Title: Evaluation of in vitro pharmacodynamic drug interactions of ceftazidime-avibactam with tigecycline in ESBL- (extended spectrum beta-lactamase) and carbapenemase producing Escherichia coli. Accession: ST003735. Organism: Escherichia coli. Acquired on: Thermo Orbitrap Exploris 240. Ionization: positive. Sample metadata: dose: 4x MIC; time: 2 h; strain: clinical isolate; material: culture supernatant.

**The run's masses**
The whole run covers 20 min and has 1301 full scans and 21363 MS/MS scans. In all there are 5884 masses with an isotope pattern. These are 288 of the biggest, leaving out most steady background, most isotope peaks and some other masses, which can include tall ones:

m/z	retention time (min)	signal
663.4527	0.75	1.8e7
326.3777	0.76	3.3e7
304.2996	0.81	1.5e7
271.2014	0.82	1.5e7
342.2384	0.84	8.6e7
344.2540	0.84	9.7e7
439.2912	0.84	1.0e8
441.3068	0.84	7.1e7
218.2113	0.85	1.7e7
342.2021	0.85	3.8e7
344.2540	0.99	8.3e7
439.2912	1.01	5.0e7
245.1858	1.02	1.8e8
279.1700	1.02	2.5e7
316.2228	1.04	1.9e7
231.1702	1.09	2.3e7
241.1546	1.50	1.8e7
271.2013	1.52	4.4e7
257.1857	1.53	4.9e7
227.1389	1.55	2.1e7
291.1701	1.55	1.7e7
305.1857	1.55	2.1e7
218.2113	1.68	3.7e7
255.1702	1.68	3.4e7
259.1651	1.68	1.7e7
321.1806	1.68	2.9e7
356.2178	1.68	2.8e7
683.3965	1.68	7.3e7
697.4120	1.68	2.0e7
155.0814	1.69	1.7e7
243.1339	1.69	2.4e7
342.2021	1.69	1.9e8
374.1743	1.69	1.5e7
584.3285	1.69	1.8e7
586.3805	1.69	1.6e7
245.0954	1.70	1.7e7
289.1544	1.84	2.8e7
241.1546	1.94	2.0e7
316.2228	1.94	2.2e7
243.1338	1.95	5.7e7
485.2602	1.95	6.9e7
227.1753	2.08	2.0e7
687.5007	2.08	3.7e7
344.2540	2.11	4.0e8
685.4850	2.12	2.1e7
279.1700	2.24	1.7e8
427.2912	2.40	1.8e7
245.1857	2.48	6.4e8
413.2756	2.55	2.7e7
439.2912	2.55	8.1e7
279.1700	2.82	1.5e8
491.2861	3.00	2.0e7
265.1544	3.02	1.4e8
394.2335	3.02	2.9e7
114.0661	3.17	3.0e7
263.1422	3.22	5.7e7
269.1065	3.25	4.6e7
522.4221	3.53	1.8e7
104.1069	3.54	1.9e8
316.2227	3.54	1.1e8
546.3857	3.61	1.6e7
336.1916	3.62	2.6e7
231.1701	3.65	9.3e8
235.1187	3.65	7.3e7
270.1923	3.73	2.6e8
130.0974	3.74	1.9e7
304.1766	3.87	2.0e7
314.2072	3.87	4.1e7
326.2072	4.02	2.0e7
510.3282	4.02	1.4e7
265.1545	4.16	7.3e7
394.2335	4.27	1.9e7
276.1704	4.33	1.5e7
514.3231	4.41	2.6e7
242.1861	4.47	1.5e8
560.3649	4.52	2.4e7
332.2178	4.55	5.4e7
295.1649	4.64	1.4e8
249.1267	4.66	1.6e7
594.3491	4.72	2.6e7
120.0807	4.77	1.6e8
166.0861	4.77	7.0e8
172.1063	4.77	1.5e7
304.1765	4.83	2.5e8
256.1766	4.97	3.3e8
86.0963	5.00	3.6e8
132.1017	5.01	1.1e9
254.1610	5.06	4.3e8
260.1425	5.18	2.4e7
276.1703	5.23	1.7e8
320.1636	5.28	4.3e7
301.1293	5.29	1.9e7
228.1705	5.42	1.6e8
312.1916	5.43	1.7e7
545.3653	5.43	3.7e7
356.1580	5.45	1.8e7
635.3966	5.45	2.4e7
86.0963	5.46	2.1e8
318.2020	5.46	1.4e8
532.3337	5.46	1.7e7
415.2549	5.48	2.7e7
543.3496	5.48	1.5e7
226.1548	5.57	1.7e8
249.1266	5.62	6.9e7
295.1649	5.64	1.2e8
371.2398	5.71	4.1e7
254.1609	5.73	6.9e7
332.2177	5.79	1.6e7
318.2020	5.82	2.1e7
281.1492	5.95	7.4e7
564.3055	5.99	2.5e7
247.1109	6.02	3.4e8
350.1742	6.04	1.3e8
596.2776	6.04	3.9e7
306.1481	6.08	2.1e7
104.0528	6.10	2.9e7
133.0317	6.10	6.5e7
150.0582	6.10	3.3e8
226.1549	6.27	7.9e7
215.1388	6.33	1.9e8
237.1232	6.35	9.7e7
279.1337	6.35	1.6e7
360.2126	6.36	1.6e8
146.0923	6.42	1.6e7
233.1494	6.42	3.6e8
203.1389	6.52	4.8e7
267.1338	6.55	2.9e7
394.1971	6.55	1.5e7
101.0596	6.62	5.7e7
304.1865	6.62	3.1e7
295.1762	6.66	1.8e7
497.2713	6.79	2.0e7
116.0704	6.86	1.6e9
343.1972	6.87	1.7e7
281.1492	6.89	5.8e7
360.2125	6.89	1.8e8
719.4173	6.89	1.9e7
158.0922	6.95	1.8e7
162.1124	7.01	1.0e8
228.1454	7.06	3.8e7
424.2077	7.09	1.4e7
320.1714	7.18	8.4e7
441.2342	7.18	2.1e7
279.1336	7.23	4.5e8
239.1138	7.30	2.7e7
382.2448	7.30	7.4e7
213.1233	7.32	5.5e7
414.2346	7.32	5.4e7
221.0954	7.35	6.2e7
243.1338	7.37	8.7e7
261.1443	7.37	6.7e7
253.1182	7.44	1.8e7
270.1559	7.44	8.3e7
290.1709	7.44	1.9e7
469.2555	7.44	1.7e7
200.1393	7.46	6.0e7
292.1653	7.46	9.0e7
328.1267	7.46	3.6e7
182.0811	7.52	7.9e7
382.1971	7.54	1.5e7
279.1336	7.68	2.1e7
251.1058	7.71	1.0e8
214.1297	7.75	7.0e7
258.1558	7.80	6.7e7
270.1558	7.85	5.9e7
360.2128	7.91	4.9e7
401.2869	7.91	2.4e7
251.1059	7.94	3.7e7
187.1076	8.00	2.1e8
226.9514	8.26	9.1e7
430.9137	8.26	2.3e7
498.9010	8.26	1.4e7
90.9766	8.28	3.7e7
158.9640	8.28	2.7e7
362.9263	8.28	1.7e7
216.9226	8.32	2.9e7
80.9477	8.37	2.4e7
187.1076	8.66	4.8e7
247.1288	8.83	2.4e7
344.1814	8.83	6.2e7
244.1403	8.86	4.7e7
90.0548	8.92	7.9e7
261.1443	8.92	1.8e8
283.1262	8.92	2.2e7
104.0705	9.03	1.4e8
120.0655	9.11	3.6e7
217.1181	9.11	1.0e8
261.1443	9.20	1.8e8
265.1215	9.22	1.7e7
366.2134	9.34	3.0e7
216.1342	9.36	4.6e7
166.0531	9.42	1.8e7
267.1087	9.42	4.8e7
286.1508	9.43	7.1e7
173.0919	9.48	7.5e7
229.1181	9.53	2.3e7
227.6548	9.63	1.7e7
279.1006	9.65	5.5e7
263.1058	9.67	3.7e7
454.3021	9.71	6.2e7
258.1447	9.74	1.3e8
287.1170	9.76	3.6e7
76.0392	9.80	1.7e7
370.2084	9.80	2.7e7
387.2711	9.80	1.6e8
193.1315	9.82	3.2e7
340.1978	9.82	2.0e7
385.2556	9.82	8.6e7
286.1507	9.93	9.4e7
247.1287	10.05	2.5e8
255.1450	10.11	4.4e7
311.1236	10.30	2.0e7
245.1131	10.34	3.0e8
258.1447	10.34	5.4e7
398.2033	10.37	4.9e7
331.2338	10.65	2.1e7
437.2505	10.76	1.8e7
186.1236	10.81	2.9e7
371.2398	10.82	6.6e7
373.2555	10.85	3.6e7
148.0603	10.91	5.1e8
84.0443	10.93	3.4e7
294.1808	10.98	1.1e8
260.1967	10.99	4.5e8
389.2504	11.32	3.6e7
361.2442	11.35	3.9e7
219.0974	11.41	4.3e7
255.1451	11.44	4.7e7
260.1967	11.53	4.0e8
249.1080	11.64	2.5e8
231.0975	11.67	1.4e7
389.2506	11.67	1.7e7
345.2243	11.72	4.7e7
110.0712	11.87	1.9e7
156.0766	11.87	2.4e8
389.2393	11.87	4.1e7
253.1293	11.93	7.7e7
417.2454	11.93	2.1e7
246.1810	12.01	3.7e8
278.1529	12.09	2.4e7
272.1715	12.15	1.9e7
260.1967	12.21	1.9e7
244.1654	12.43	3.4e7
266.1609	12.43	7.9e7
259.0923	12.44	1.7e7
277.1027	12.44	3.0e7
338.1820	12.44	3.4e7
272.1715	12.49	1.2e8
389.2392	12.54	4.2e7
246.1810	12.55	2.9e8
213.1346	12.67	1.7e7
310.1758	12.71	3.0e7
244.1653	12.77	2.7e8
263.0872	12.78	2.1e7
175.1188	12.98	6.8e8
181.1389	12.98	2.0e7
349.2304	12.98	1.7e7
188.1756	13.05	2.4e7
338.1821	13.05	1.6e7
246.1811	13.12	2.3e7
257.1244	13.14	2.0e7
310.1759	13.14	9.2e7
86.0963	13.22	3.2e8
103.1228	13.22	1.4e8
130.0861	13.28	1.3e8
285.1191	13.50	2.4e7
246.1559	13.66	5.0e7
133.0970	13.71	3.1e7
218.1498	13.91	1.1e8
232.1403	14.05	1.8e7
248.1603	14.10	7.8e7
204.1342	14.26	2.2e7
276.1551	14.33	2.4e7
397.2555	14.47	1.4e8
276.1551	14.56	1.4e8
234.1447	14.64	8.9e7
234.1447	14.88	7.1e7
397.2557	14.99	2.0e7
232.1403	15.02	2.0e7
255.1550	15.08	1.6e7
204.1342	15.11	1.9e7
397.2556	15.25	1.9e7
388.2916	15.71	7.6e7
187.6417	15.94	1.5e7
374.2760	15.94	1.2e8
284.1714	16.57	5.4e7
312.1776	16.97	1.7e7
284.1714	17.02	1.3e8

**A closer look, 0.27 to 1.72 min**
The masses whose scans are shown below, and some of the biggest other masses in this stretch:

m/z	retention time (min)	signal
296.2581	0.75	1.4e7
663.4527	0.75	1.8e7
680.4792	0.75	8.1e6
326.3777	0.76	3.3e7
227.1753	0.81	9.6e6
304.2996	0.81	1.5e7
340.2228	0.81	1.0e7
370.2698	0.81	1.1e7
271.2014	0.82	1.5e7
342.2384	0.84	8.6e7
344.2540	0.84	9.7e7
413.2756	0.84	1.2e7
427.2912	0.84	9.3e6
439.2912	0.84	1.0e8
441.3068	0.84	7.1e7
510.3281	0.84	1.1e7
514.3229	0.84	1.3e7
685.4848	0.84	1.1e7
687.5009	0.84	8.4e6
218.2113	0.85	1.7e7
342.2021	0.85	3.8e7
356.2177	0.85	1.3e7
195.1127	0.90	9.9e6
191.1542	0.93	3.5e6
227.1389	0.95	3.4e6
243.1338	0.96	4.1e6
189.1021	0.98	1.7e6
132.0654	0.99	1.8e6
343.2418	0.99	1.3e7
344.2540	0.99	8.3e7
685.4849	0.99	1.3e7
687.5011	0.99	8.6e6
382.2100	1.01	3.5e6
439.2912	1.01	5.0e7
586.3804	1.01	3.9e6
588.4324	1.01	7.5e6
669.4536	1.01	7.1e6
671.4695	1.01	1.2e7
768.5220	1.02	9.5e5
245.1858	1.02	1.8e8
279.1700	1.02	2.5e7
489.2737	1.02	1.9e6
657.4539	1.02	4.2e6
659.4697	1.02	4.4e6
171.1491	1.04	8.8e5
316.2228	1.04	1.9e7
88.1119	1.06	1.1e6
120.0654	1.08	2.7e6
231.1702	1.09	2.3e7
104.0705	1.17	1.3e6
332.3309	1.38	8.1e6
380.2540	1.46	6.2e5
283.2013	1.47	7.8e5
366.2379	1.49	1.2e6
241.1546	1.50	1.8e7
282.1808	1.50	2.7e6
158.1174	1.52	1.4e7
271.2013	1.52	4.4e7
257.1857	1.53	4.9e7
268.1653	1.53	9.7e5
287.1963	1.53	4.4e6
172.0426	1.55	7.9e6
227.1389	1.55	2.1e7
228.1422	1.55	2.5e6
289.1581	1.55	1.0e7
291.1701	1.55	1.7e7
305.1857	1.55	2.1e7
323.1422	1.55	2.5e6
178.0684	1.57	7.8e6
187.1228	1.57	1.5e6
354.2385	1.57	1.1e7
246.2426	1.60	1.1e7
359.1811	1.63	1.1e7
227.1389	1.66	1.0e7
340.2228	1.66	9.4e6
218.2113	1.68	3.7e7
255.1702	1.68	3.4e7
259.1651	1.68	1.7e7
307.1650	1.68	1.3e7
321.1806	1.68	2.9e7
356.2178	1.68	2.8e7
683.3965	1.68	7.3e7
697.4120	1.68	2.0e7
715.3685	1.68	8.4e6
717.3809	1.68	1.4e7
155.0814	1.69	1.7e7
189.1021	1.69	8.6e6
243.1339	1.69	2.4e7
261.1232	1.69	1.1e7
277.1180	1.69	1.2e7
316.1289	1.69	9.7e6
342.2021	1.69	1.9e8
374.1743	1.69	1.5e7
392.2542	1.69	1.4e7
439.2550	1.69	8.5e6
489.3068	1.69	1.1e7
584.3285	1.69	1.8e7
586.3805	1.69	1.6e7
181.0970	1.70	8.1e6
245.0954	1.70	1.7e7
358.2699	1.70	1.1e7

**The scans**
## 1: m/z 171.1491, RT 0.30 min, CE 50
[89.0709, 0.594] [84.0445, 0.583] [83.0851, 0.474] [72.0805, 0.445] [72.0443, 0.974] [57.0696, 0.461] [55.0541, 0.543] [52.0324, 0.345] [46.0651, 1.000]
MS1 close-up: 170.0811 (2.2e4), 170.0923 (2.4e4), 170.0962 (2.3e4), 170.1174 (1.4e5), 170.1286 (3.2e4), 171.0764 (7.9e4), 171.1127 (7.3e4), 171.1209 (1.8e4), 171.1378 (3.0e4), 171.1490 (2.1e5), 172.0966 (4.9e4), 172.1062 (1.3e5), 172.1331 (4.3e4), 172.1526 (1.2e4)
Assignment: 3-Cyclohexyl-1,1-dimethylurea, CN(C)C(=O)NC1CCCCC1 or a close isomer (C9H18N2O, [M+H]+).
Possible structures for C9H18N2O [M+H]+ (probability):
- 3-Cyclohexyl-1,1-dimethylurea, CN(C)C(=O)NC1CCCCC1: 0.44
- none of these: 0.56
Peak assignments:
- 89.0709 C3H9N2O+ (loss of C6H10)
- 84.0445 C4H6NO+ (loss of C5H13N)
- 83.0851 C6H11+ (loss of C3H8N2O)
- 72.0805 C4H10N+ (loss of C5H9NO)
- 72.0443 C3H6NO+ (loss of C6H13N)
- 57.0696 C4H9+
- 55.0541 C4H7+
- 46.0651 C2H8N+

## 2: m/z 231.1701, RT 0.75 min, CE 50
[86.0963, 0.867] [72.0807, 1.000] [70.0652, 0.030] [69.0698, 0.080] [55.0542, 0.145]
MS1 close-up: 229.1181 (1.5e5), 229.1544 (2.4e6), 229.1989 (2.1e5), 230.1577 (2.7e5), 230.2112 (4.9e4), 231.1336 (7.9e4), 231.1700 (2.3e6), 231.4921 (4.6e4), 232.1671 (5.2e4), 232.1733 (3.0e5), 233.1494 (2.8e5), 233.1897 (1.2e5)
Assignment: [M+H]+ of ValylIsoleucine (C11H22N2O3); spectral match. CCC(C)C(NC(=O)C(N)C(C)C)C(=O)O No standard was run, so an isomer is possible.
Peak assignments:
- 86.0963 C5H12N+
- 72.0807 C4H10N+
- 70.0652 C4H8N+
- 55.0542 C4H7+

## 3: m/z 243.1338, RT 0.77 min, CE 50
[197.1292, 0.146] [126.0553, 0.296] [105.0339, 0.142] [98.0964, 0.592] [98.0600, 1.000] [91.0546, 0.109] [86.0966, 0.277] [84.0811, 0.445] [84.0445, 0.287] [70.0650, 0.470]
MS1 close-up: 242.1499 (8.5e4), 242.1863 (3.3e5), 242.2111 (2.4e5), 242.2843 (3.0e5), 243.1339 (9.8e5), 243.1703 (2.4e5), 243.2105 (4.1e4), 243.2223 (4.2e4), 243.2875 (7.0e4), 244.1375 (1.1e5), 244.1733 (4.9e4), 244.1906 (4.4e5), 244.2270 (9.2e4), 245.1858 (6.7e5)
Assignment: The ion is C11H19N2O4+.
Peak assignments:
- 197.1292 C10H17N2O2+ (loss of CH2O2)
- 126.0553 C6H8NO2+
- 105.0339 C7H5O+
- 98.0964 C6H12N+
- 98.0600 C5H8NO+
- 91.0546 C7H7+
- 86.0966 C5H12N+
- 84.0811 C5H10N+
- 84.0445 C4H6NO+
- 70.0650 C4H8N+

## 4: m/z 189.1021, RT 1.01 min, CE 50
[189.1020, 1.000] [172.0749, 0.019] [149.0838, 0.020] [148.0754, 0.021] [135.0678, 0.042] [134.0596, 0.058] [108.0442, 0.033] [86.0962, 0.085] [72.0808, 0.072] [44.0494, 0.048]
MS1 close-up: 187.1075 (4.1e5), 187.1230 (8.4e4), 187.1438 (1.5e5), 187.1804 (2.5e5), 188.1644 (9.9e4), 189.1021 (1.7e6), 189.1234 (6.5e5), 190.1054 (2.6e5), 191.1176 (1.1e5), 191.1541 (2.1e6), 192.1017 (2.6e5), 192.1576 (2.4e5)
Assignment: The ion is C11H13N2O+.
Peak assignments:
- 189.1020 precursor
- 172.0749 C11H10NO+ (loss of NH3)
- 149.0838 C9H11NO+•
- 148.0754 C9H10NO+ (loss of C2H3N)
- 135.0678 C8H9NO+•
- 134.0596 C8H8NO+ (loss of C3H5N)
- 108.0442 C6H6NO+ (loss of C5H7N)
- 44.0494 C2H6N+

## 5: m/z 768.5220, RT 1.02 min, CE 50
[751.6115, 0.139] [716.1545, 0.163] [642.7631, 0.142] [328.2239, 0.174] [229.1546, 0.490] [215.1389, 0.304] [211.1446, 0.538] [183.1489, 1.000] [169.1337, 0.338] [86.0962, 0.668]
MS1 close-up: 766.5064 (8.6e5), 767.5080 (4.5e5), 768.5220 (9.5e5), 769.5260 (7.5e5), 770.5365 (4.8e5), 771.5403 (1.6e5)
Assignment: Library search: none. No confident formula. Small ions: 169.1337 C9H17N2O+, 86.0962 C5H12N+. Commonly read as 86.0962 (leucine or isoleucine immonium), though other structures fit.

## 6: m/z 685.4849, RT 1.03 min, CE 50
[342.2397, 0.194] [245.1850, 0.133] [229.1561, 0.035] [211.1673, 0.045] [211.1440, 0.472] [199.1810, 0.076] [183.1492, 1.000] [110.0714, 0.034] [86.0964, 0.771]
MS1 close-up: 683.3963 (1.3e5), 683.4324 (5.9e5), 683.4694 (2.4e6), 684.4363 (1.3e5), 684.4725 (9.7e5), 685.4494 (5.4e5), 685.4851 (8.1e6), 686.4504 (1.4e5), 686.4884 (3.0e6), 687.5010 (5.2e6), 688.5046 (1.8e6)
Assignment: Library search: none. No confident formula. Small ions: 86.0964 C5H12N+. Commonly read as 86.0964 (leucine or isoleucine immonium), though other structures fit.

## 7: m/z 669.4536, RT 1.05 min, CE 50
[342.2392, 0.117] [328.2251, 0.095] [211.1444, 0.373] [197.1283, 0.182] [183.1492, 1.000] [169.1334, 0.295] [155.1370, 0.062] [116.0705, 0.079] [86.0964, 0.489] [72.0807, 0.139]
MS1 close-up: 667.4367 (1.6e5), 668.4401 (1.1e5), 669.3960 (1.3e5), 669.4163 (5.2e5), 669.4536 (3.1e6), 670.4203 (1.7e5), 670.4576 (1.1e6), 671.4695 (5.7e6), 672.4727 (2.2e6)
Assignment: Best ion formula, uncertain: C33H61N6O8+.
Peak assignments:
- 342.2392 C17H32N3O4+
- 211.1444 C11H19N2O2+
- 197.1283 C10H17N2O2+
- 183.1492 C10H19N2O+
- 169.1334 C9H17N2O+
- 116.0705 C5H10NO2+
- 86.0964 C5H12N+
- 72.0807 C4H10N+

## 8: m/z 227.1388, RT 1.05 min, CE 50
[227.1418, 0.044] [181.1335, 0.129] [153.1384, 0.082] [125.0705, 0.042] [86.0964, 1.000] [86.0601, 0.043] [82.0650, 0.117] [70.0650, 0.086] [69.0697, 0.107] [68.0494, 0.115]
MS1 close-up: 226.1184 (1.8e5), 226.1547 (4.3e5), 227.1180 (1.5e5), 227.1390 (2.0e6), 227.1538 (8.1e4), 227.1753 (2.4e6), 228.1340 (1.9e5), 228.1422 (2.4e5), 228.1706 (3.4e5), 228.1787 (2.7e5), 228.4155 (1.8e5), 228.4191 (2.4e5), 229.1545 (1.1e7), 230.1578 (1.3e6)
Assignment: Likely formula C11H18N2O3 ([M+H]+, ion C11H19N2O3+). Likely class: Carboxylic acids and derivatives. The spectrum may be mixed.
Possible structures for C11H18N2O3 [M+H]+ (probability):
- CCC(C)C1NC(=O)C2C(O)CCN2C1=O: 0.08
- CCC(C)C1NC(=O)C2CCC(O)N2C1=O: 0.05
- cyclo(2-Hydroxy-Pro-Leu), CC(C)CC1NC(=O)C2(O)CCCN2C1=O: 0.04
- Staphyloamide A, CCC(C)C1NC(=O)C2(O)CCCN2C1=O: 0.04
- CC(C)CC1NC(=O)C2C(O)CCN2C1=O: 0.03
- none of these: 0.76
Peak assignments:
- 181.1335 C10H17N2O+ (loss of CH2O2)
- 153.1384 C9H17N2+ (loss of C2H2O3)
- 125.0705 C6H9N2O+
- 86.0964 C5H12N+
- 86.0601 C4H8NO+
- 82.0650 C5H8N+
- 70.0650 C4H8N+
- 69.0697 C5H9+
- 68.0494 C4H6N+

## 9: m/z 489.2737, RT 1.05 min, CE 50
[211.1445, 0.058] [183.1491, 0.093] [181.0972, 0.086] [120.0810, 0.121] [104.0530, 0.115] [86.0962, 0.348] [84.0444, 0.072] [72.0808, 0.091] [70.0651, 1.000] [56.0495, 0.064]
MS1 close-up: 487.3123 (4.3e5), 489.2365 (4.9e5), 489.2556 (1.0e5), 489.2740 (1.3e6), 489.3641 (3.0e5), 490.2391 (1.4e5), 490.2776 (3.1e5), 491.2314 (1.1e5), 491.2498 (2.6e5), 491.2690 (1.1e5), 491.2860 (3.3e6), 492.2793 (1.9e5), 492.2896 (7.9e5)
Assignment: Precursor ion composition C23H42FN4O2S2+; no structure assigned.
Peak assignments:
- 211.1445 C11H19N2O2+
- 183.1491 C10H19N2O+
- 181.0972 C9H13N2O2+
- 104.0530 C4H10NS+
- 86.0962 C5H12N+
- 84.0444 C4H6NO+
- 72.0808 C4H10N+
- 70.0651 C4H8N+
- 56.0495 C3H6N+

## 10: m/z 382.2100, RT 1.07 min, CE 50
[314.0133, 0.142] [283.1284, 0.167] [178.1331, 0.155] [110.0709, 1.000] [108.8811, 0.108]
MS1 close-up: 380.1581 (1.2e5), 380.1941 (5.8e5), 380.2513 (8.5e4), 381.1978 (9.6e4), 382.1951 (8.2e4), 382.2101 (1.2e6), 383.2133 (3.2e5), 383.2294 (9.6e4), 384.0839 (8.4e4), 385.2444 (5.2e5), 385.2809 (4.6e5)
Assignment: Tentatively Leu-Ile-Val, CCC(C)C(NC(=O)C(N)CC(C)C)C(=O)NC(C(=O)O)C(C)C or a related isomer (C17H33N3O4, [M+K]+). Another ion of the same compound would help confirm this.
Peak assignments:
- 178.1331 C10H16N3+
- 110.0709 C5H8N3+

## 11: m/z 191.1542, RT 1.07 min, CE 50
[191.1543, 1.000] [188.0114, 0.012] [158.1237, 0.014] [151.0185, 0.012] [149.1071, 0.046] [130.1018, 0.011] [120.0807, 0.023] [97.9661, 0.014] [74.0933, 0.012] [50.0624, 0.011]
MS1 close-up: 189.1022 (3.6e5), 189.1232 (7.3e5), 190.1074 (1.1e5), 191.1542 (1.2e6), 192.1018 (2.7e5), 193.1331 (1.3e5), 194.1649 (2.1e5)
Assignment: Best ion formula, uncertain: C12H19N2+.

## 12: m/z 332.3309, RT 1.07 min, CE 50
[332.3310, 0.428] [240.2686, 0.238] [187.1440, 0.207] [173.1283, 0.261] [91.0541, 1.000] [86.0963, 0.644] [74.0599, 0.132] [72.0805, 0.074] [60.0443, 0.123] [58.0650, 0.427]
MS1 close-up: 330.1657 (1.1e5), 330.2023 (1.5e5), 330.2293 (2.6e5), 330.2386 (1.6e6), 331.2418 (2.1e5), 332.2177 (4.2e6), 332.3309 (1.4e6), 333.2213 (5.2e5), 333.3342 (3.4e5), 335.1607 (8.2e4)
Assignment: [M]+ of C23H42N; probably Benzyl-dimethyl-tetradecylammonium, CCCCCCCCCCCCCC[N+](C)(C)Cc1ccccc1 or a near isomer. The spectrum may be mixed.
Peak assignments:
- 332.3310 precursor
- 240.2686 C16H34N+ (loss of C7H8)
- 91.0541 C7H7+
- 86.0963 C5H12N+
- 72.0805 C4H10N+
- 58.0650 C3H8N+

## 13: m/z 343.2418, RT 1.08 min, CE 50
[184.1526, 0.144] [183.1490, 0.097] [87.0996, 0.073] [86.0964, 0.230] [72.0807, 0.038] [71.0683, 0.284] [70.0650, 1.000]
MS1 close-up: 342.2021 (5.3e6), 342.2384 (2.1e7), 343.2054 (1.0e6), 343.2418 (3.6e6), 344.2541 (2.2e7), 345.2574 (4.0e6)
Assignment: Tentatively diprotin A, CCC(C)C(N)C(=O)N1CCCC1C(=O)NC(C(=O)O)C(C)CC or a related isomer (C17H31N3O4, [M+H]+). The selected precursor is its M+1 isotope peak.

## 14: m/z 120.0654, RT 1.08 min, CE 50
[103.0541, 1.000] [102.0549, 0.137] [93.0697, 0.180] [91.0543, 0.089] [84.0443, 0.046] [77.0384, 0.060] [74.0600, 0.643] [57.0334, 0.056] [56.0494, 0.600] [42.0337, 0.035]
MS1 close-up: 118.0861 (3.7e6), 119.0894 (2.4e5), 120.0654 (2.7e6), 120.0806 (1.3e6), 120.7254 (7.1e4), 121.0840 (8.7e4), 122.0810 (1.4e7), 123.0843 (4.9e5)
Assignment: The ion is C4H10NO3+. Likely class: Carboxylic acids and derivatives.
Peak assignments:
- 102.0549 C4H8NO2+ (loss of H2O)
- 84.0443 C4H6NO+ (loss of 2 H2O)
- 74.0600 C3H8NO+ (loss of CH2O2)
- 57.0334 C3H5O+ (loss of CH5NO2)
- 56.0494 C3H6N+ (loss of CH2O2 + H2O)

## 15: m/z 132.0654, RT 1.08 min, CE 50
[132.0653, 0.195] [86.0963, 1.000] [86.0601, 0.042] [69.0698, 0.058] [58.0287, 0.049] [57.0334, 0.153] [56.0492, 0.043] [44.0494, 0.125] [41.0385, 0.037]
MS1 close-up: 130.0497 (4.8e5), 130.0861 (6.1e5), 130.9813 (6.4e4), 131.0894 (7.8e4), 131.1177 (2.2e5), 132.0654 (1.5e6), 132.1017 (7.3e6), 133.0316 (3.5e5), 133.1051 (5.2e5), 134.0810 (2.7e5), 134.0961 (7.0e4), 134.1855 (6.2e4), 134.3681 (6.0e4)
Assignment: The ion is C5H10NO3+. Much of the strong signal is not assigned to this ion. The spectrum may be mixed.

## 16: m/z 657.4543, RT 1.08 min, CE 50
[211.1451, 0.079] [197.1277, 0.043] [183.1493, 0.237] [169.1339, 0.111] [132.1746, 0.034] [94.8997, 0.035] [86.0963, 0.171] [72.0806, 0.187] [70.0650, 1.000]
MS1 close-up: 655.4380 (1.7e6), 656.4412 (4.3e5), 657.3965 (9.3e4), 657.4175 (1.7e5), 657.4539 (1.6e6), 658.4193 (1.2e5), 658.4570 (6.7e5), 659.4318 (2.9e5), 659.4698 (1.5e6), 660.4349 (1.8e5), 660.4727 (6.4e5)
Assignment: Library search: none. No confident formula. Small ions: 169.1339 C9H17N2O+, 86.0963 C5H12N+, 72.0806 C4H10N+, 70.0650 C4H8N+. Commonly read as 86.0963 (leucine or isoleucine immonium), 70.0650 (proline immonium), though other structures fit.

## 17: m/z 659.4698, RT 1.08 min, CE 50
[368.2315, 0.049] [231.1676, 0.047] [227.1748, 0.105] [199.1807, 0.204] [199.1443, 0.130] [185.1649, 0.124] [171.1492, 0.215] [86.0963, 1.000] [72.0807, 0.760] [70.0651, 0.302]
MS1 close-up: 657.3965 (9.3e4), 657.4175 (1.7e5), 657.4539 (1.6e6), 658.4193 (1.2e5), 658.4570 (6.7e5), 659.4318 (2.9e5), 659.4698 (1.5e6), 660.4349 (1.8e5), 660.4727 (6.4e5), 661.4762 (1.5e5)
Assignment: Best ion formula, uncertain: C32H63N6O8+.
Possible structures for C16H31N3O4 [2M+H]+ (probability):
- Val-Leu-Val, CC(C)CC(NC(=O)C(N)C(C)C)C(=O)NC(C(=O)O)C(C)C: 0.18
- Val-Val-Ile, CCC(C)C(NC(=O)C(NC(=O)C(N)C(C)C)C(C)C)C(=O)O: 0.08
- Val-Ile-Val, CCC(C)C(NC(=O)C(N)C(C)C)C(=O)NC(C(=O)O)C(C)C: 0.05
- Val-Val-Leu, CC(C)CC(NC(=O)C(NC(=O)C(N)C(C)C)C(C)C)C(=O)O: 0.04
- none of these: 0.65
Peak assignments:
- 227.1748 C12H23N2O2+
- 199.1807 C11H23N2O+
- 199.1443 C10H19N2O2+
- 185.1649 C10H21N2O+
- 171.1492 C9H19N2O+
- 86.0963 C5H12N+
- 72.0807 C4H10N+
- 70.0651 C4H8N+

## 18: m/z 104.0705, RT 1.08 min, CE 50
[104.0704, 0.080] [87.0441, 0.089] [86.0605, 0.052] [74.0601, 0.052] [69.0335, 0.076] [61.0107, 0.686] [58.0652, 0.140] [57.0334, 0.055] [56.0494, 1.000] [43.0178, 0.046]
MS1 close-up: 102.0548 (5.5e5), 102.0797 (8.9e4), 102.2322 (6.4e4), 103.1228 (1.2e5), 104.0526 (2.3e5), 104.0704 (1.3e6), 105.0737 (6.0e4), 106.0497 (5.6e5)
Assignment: Likely formula C4H9NO2 ([M+H]+, ion C4H10NO2+).
Possible structures for C4H9NO2 [M+H]+ (probability):
- (3-aminooxetan-3-yl)methanol, NC1(CO)COC1: 0.11
- none of these: 0.89
Peak assignments:
- 104.0704 precursor
- 87.0441 C4H7O2+ (loss of NH3)
- 86.0605 C4H8NO+ (loss of H2O)
- 74.0601 C3H8NO+ (loss of CH2O)
- 69.0335 C4H5O+ (loss of H2O + NH3)
- 58.0652 C3H8N+ (loss of CH2O2)
- 57.0334 C3H5O+ (loss of CH5NO)
- 56.0494 C3H6N+ (loss of CH4O2)
- 43.0178 C2H3O+ (loss of C2H7NO)

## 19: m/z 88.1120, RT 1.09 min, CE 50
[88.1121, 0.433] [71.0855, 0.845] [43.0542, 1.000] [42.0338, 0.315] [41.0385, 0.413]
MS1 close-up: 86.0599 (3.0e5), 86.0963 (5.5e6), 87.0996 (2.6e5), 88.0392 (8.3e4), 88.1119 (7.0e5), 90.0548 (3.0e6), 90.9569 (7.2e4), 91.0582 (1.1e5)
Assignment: The ion is C5H14N+. Likely class: Organonitrogen compounds.
Peak assignments:
- 88.1121 precursor
- 71.0855 C5H11+ (loss of NH3)
- 43.0542 C3H7+ (loss of C2H7N)
- 41.0385 C3H5+

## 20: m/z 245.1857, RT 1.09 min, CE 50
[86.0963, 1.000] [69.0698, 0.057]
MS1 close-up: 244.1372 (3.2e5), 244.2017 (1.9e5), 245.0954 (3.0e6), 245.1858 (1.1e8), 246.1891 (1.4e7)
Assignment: Tentatively H-Leu-Ile-OH, CCC(C)C(NC(=O)C(N)CC(C)C)C(=O)O or a related isomer (C12H24N2O3, [M+H]+). Likely class: Carboxylic acids and derivatives.
Peak assignments:
- 86.0963 C5H12N+
- 69.0698 C5H9+

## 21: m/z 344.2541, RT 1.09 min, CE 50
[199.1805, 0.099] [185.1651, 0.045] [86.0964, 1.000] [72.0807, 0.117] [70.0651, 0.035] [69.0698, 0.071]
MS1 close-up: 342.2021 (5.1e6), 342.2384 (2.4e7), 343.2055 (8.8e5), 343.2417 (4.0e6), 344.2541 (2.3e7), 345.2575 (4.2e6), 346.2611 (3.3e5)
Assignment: Appears at about the same time as scan 10, and together they fit one molecule, C17H33N3O4, as [M+K]+ there and [M+H]+ here. That would make the ion C17H34N3O4+.
Possible structures for C17H33N3O4 [M+H]+ (probability):
- Ile-Ile-Val, CCC(C)C(N)C(=O)NC(C(=O)NC(C(=O)O)C(C)C)C(C)CC: 0.18
- Leu-Ile-Val, CCC(C)C(NC(=O)C(N)CC(C)C)C(=O)NC(C(=O)O)C(C)C: 0.07
- Ile-Leu-Val, CCC(C)C(N)C(=O)NC(CC(C)C)C(=O)NC(C(=O)O)C(C)C: 0.07
- Leu-Leu-Val, CC(C)CC(N)C(=O)NC(CC(C)C)C(=O)NC(C(=O)O)C(C)C: 0.05
- none of these: 0.63
Peak assignments:
- 199.1805 C11H23N2O+
- 185.1651 C10H21N2O+
- 86.0964 C5H12N+
- 72.0807 C4H10N+
- 69.0698 C5H9+

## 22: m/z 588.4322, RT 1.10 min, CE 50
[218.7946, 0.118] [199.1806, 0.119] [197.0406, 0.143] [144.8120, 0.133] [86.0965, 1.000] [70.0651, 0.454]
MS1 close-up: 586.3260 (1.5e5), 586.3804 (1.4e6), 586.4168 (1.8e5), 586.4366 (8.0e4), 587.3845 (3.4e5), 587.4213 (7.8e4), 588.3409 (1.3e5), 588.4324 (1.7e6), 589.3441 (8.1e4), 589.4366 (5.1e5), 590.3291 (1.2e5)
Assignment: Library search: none. No confident formula. Small ions: 86.0965 C5H12N+, 70.0651 C4H8N+. Commonly read as 86.0965 (leucine or isoleucine immonium), 70.0651 (proline immonium), though other structures fit.

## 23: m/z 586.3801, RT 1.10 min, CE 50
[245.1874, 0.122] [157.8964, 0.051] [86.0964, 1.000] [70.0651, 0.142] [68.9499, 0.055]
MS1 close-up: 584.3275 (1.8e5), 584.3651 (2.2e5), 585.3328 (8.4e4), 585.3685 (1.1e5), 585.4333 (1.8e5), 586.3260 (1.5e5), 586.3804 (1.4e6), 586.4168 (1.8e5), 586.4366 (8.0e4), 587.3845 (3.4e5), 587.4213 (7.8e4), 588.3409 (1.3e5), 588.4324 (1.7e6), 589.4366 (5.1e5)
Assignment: Best ion formula, uncertain: C28H52N5O8+.
Peak assignments:
- 86.0964 C5H12N+
- 70.0651 C4H8N+

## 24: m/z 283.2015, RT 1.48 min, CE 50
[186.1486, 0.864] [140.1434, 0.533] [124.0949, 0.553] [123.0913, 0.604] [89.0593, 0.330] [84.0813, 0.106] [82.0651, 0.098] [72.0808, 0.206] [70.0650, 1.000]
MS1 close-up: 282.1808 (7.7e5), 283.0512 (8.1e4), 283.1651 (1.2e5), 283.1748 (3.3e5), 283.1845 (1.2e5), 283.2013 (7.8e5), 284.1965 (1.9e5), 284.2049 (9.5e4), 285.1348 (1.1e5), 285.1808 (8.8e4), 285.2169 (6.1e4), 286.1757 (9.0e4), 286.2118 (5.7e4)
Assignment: Likely formula C15H26N2O3 ([M+H]+, ion C15H27N2O3+). Likely class: Carboxylic acids and derivatives.
Peak assignments:
- 186.1486 C10H20NO2+ (loss of C5H7NO)
- 140.1434 C9H18N+
- 123.0913 C7H11N2+
- 84.0813 C5H10N+
- 82.0651 C5H8N+
- 72.0808 C4H10N+
- 70.0650 C4H8N+

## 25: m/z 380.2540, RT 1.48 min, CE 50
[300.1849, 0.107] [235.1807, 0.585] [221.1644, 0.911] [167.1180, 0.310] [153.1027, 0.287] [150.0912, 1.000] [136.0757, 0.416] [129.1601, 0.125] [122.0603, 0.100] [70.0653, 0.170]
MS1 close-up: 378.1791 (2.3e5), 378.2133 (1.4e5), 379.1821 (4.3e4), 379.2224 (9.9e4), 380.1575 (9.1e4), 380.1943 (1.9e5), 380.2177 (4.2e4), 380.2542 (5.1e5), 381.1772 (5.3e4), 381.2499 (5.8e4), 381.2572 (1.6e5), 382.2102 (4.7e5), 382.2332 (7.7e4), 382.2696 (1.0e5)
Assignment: Best ion formula, uncertain: C20H34N3O4+.
Peak assignments:
- 235.1807 C14H23N2O+
- 221.1644 C13H21N2O+
- 167.1180 C9H15N2O+
- 153.1027 C8H13N2O+
- 150.0912 C9H12NO+
- 136.0757 C8H10NO+
- 122.0603 C7H8NO+
- 70.0653 C4H8N+

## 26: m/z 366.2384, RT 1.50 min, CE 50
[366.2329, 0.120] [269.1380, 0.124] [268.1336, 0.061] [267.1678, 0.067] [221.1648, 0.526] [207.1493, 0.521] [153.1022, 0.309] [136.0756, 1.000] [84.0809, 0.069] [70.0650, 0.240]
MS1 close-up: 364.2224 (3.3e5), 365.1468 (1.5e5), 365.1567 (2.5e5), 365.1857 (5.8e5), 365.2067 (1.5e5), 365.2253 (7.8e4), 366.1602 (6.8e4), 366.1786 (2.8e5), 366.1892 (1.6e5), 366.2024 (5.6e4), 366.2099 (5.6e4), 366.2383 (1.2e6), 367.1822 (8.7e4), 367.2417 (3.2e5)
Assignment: The ion is C19H32N3O4+. Another ion of the same compound would help confirm this.
Peak assignments:
- 221.1648 C13H21N2O+
- 207.1493 C12H19N2O+
- 153.1022 C8H13N2O+
- 136.0756 C8H10NO+
- 84.0809 C5H10N+
- 70.0650 C4H8N+

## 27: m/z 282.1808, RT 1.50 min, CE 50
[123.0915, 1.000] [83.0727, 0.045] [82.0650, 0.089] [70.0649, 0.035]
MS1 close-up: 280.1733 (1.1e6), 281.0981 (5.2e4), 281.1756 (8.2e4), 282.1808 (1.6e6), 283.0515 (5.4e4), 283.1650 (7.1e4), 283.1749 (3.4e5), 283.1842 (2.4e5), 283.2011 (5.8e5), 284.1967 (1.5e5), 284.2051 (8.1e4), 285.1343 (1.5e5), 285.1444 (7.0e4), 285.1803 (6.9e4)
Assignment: Likely formula C14H23N3O3 ([M+H]+, ion C14H24N3O3+).
Peak assignments:
- 123.0915 C7H11N2+
- 82.0650 C5H8N+

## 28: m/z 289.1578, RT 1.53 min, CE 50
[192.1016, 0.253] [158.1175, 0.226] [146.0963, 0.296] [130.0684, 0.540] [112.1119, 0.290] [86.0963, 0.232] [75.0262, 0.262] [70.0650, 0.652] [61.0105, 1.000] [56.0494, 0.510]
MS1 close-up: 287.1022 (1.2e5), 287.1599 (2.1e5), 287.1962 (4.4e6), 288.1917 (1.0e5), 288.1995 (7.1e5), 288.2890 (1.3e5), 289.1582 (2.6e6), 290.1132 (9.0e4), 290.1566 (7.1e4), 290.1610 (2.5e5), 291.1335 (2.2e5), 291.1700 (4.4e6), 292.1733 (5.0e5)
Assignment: Likely formula C13H24N2O3S ([M+H]+, ion C13H25N2O3S+). Likely class: Carboxylic acids and derivatives.
Peak assignments:
- 192.1016 C11H14NO2+
- 158.1175 C8H16NO2+
- 146.0963 C10H12N+
- 130.0684 C6H12NS+
- 112.1119 C7H14N+
- 86.0963 C5H12N+
- 75.0262 C3H7S+
- 70.0650 C4H8N+
- 61.0105 C2H5S+
- 56.0494 C3H6N+

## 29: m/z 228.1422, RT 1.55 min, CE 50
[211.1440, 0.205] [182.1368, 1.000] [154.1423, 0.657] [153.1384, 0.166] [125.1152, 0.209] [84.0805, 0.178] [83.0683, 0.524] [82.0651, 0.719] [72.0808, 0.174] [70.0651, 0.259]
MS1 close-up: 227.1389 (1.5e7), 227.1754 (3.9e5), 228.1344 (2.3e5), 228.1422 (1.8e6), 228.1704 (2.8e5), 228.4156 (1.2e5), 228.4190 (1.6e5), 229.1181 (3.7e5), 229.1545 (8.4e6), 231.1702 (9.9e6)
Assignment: The ion is C11H19N2O3+. The selected precursor is its M+1 isotope peak.

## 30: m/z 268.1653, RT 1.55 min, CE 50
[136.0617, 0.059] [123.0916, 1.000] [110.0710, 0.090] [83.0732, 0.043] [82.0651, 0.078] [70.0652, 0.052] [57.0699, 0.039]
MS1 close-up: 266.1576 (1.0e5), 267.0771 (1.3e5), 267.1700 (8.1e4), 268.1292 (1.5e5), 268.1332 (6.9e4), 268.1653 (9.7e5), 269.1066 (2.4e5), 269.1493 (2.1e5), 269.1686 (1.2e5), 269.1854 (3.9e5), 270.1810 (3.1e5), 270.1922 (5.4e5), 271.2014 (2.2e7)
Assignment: Likely formula C13H21N3O3 ([M+H]+, ion C13H22N3O3+).
Peak assignments:
- 123.0916 C7H11N2+
- 110.0710 C5H8N3+
- 82.0651 C5H8N+
- 70.0652 C4H8N+

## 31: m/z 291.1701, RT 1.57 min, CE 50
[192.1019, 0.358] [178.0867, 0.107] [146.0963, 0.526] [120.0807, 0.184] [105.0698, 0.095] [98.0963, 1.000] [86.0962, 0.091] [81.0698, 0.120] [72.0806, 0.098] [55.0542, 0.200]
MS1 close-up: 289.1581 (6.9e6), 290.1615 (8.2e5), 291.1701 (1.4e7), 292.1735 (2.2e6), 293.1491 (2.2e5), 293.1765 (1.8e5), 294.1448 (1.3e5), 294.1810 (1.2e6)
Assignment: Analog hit: Valylphenylalanine | CC(C)C(N)C(=O)NC(Cc1ccccc1)C(=O)O | [M+H]+ | delta +26.0157 | +C2H2. 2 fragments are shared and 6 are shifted. So [M+H]+ of C16H22N2O3. The scaffold is a hypothesis.
Peak assignments:
- 192.1019 C11H14NO2+ (loss of C5H9NO)
- 146.0963 C10H12N+
- 120.0807 C8H10N+
- 105.0698 C8H9+
- 98.0963 C6H12N+
- 81.0698 C6H9+
- 72.0806 C4H10N+
- 55.0542 C4H7+

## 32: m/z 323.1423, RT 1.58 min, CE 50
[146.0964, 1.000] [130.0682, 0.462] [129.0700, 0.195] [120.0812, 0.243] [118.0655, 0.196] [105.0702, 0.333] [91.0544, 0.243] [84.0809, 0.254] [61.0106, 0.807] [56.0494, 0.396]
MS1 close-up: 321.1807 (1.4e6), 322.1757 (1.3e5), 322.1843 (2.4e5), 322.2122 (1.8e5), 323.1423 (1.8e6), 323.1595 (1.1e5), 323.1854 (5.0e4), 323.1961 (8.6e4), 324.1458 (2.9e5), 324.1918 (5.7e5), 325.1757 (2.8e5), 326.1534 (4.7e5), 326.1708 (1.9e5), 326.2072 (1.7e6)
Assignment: Likely formula C16H22N2O3S ([M+H]+, ion C16H23N2O3S+). Likely class: Carboxylic acids and derivatives.
Peak assignments:
- 146.0964 C10H12N+
- 130.0682 C6H12NS+
- 129.0700 C10H9+
- 120.0812 C8H10N+
- 118.0655 C8H8N+
- 105.0702 C8H9+
- 91.0544 C7H7+
- 84.0809 C5H10N+
- 61.0106 C2H5S+
- 56.0494 C3H6N+

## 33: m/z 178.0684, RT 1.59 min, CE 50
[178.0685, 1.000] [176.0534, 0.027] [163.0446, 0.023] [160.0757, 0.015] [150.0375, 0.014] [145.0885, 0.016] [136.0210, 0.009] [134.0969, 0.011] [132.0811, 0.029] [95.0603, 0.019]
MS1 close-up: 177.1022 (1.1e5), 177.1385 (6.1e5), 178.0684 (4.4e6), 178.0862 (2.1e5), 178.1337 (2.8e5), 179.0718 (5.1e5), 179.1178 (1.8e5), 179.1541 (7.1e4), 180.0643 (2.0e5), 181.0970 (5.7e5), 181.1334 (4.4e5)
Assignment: The ion is C10H12NS+.
Peak assignments:
- 178.0685 precursor
- 163.0446 C9H9NS+•
- 150.0375 C8H8NS+ (loss of C2H4)
- 145.0885 C10H11N+•
- 136.0210 C7H6NS+ (loss of C3H6)
- 134.0969 C9H12N+ (loss of CS)
- 132.0811 C9H10N+ (loss of CH2S)

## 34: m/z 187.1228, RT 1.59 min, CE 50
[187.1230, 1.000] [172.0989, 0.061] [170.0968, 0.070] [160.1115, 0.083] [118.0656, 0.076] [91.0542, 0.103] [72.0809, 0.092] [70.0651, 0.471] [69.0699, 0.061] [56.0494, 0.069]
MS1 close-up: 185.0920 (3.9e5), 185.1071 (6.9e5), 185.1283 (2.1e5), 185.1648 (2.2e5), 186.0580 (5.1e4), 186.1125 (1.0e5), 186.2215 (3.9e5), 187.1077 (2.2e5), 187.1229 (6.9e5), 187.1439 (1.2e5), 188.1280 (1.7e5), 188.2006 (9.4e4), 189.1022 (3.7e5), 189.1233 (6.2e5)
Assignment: The ion is C12H15N2+.
Possible structures for C12H14N2 [M+H]+ (probability):
- 2-phenyl-2-pyrrolidin-2-ylacetonitrile, N#CC(c1ccccc1)C1CCCN1: 0.08
- 2-phenyl-2-pyrrolidin-1-ylacetonitrile, N#CC(c1ccccc1)N1CCCC1: 0.06
- 3-phenyl-3a,4,5,6-tetrahydro-3H-pyrrolo[1,2-b]pyrazole, C1=NN2CCCC2C1c1ccccc1: 0.03
- none of these: 0.83
Peak assignments:
- 187.1230 precursor
- 172.0989 C11H12N2+•
- 170.0968 C12H12N+ (loss of NH3)
- 160.1115 C11H14N+ (loss of HCN)
- 118.0656 C8H8N+ (loss of C4H7N)
- 91.0542 C7H7+ (loss of C5H8N2)
- 72.0809 C4H10N+
- 70.0651 C4H8N+
- 69.0699 C5H9+
- 56.0494 C3H6N+

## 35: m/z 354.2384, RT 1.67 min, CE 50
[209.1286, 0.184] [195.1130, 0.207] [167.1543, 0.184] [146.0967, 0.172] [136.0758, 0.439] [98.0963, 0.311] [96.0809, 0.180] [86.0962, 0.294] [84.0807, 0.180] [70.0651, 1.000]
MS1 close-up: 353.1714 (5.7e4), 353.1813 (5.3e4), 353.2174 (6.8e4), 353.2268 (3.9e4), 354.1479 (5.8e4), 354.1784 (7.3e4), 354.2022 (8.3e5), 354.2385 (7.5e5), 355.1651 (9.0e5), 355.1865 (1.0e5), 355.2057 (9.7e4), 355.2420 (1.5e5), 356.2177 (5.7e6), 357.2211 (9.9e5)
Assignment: Best ion formula, uncertain: C18H32N3O4+. The spectrum may be mixed.
Peak assignments:
- 209.1286 C11H17N2O2+
- 195.1130 C10H15N2O2+
- 167.1543 C10H19N2+
- 146.0967 C10H12N+
- 136.0758 C8H10NO+
- 98.0963 C6H12N+
- 96.0809 C6H10N+
- 86.0962 C5H12N+
- 84.0807 C5H10N+
- 70.0651 C4H8N+

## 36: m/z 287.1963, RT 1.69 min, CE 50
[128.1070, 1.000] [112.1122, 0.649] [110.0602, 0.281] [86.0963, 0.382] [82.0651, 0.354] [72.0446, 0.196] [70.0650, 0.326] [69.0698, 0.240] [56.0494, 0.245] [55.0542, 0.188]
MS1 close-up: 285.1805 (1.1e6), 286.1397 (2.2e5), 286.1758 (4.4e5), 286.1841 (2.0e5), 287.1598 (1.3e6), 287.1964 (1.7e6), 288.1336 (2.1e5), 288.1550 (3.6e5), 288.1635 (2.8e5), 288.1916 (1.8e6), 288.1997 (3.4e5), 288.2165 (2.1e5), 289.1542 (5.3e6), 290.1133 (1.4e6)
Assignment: Best ion formula, uncertain: C14H27N2O4+. Likely class: Carboxylic acids and derivatives.
Peak assignments:
- 128.1070 C7H14NO+
- 112.1122 C7H14N+
- 110.0602 C6H8NO+
- 86.0963 C5H12N+
- 82.0651 C5H8N+
- 72.0446 C3H6NO+
- 70.0650 C4H8N+
- 69.0698 C5H9+
- 56.0494 C3H6N+
- 55.0542 C4H7+

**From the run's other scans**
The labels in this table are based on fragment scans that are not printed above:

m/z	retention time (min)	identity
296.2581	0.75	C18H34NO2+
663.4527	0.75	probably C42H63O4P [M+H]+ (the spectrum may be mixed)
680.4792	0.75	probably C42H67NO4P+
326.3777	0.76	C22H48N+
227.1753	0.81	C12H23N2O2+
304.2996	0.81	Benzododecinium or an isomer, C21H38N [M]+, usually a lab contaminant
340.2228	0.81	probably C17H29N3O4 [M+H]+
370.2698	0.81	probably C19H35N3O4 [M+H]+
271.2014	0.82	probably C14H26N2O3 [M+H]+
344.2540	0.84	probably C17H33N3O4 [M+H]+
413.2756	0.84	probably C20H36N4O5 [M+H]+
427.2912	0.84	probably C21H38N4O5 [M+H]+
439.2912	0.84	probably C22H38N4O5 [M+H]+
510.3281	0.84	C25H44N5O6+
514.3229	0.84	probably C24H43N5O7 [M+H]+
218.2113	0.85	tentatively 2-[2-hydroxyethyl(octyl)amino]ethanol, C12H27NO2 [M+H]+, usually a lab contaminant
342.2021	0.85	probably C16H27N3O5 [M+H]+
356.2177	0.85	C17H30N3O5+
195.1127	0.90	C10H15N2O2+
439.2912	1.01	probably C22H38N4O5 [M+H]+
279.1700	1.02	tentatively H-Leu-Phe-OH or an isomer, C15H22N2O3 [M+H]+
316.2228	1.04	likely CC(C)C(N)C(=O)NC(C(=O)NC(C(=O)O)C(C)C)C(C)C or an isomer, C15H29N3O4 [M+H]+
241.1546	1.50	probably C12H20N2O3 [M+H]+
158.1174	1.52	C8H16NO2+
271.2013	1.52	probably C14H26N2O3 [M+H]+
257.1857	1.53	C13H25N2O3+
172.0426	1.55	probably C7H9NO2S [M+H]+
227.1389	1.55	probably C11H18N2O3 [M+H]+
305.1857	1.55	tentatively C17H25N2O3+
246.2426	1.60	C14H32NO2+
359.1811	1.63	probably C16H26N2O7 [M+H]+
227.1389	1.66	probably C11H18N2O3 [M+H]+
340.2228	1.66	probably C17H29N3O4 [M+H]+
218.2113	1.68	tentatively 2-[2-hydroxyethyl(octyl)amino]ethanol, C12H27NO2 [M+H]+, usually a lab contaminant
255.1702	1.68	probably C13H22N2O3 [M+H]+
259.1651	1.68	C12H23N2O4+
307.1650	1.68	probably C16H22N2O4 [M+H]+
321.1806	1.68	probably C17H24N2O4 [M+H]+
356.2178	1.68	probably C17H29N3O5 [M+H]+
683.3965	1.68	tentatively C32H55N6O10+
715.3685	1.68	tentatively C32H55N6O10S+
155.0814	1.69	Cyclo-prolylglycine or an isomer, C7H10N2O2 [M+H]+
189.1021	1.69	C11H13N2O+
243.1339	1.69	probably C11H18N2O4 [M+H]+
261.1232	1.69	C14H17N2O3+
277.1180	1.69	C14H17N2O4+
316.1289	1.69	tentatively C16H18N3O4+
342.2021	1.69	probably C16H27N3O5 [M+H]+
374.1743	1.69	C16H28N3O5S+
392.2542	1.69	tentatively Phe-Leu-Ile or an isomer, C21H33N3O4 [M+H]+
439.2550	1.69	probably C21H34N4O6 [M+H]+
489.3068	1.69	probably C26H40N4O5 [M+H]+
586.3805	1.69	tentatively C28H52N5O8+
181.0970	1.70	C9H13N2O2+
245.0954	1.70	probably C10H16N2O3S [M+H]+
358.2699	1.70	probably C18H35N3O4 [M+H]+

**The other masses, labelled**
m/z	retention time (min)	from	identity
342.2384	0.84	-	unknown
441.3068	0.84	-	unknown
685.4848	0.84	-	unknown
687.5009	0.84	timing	probably [2M+H]+ of the molecule that gives 344.2540 (C17H33N3O4)
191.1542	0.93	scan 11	tentatively C12H19N2+
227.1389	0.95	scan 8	probably C11H18N2O3 [M+H]+ (the spectrum may be mixed)
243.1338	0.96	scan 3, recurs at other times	C11H19N2O4+ (perhaps background, or a peak's tail)
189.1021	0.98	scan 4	C11H13N2O+
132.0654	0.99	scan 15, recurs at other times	probably C5H10NO3+ (the spectrum may be mixed) (perhaps background, or a peak's tail)
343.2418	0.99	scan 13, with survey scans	probably an isotope peak of 342.2384
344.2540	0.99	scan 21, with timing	probably [M+H]+ of the molecule that gives 382.2100 (tentatively Leu-Ile-Val or an isomer)
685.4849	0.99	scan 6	unknown
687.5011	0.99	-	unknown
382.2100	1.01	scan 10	tentatively Leu-Ile-Val or an isomer, C17H33N3O4 [M+K]+
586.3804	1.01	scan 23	tentatively C28H52N5O8+
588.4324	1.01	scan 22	unknown
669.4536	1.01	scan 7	tentatively C33H61N6O8+
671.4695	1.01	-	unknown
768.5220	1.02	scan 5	unknown
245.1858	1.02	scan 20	tentatively H-Leu-Ile-OH or an isomer, C12H24N2O3 [M+H]+
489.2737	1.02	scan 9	C23H42FN4O2S2+
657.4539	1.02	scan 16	unknown
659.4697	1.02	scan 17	tentatively C32H63N6O8+
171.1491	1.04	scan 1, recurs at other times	3-Cyclohexyl-1,1-dimethylurea or an isomer, C9H18N2O [M+H]+ (perhaps background, or a peak's tail)
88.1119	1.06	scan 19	C5H14N+
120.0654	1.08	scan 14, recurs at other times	C4H10NO3+ (perhaps background, or a peak's tail)
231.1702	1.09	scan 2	putatively ValylIsoleucine or an isomer, C11H22N2O3 [M+H]+
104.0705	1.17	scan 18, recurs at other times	probably C4H9NO2 [M+H]+ (perhaps background, or a peak's tail)
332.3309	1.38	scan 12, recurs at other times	likely Benzyl-dimethyl-tetradecylammonium or an isomer, C23H42N [M]+ (the spectrum may be mixed), usually a lab contaminant (perhaps background, or a peak's tail)
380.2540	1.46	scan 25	tentatively C20H34N3O4+
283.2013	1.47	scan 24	probably C15H26N2O3 [M+H]+
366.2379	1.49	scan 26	probably C19H32N3O4+
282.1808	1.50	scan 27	probably C14H23N3O3 [M+H]+
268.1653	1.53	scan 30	probably C13H21N3O3 [M+H]+
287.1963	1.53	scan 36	tentatively C14H27N2O4+
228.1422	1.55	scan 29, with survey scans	probably an isotope peak of 227.1389
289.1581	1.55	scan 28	probably C13H24N2O3S [M+H]+
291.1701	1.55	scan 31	probably C16H22N2O3 [M+H]+
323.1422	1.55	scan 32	probably C16H22N2O3S [M+H]+
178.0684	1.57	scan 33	C10H12NS+
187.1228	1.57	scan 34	C12H15N2+
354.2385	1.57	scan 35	tentatively C18H32N3O4+ (the spectrum may be mixed)
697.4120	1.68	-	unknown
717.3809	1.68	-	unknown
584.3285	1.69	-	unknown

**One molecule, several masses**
- At 0.84 min, 2 masses probably come from one molecule, C17H33N3O4: 344.2540 [M+H]+ and 687.5009 [2M+H]+.
- At 1.01 min, 2 masses probably come from one molecule, tentatively Leu-Ile-Val or an isomer (C17H33N3O4): 382.2100 [M+K]+ and 344.2540 [M+H]+.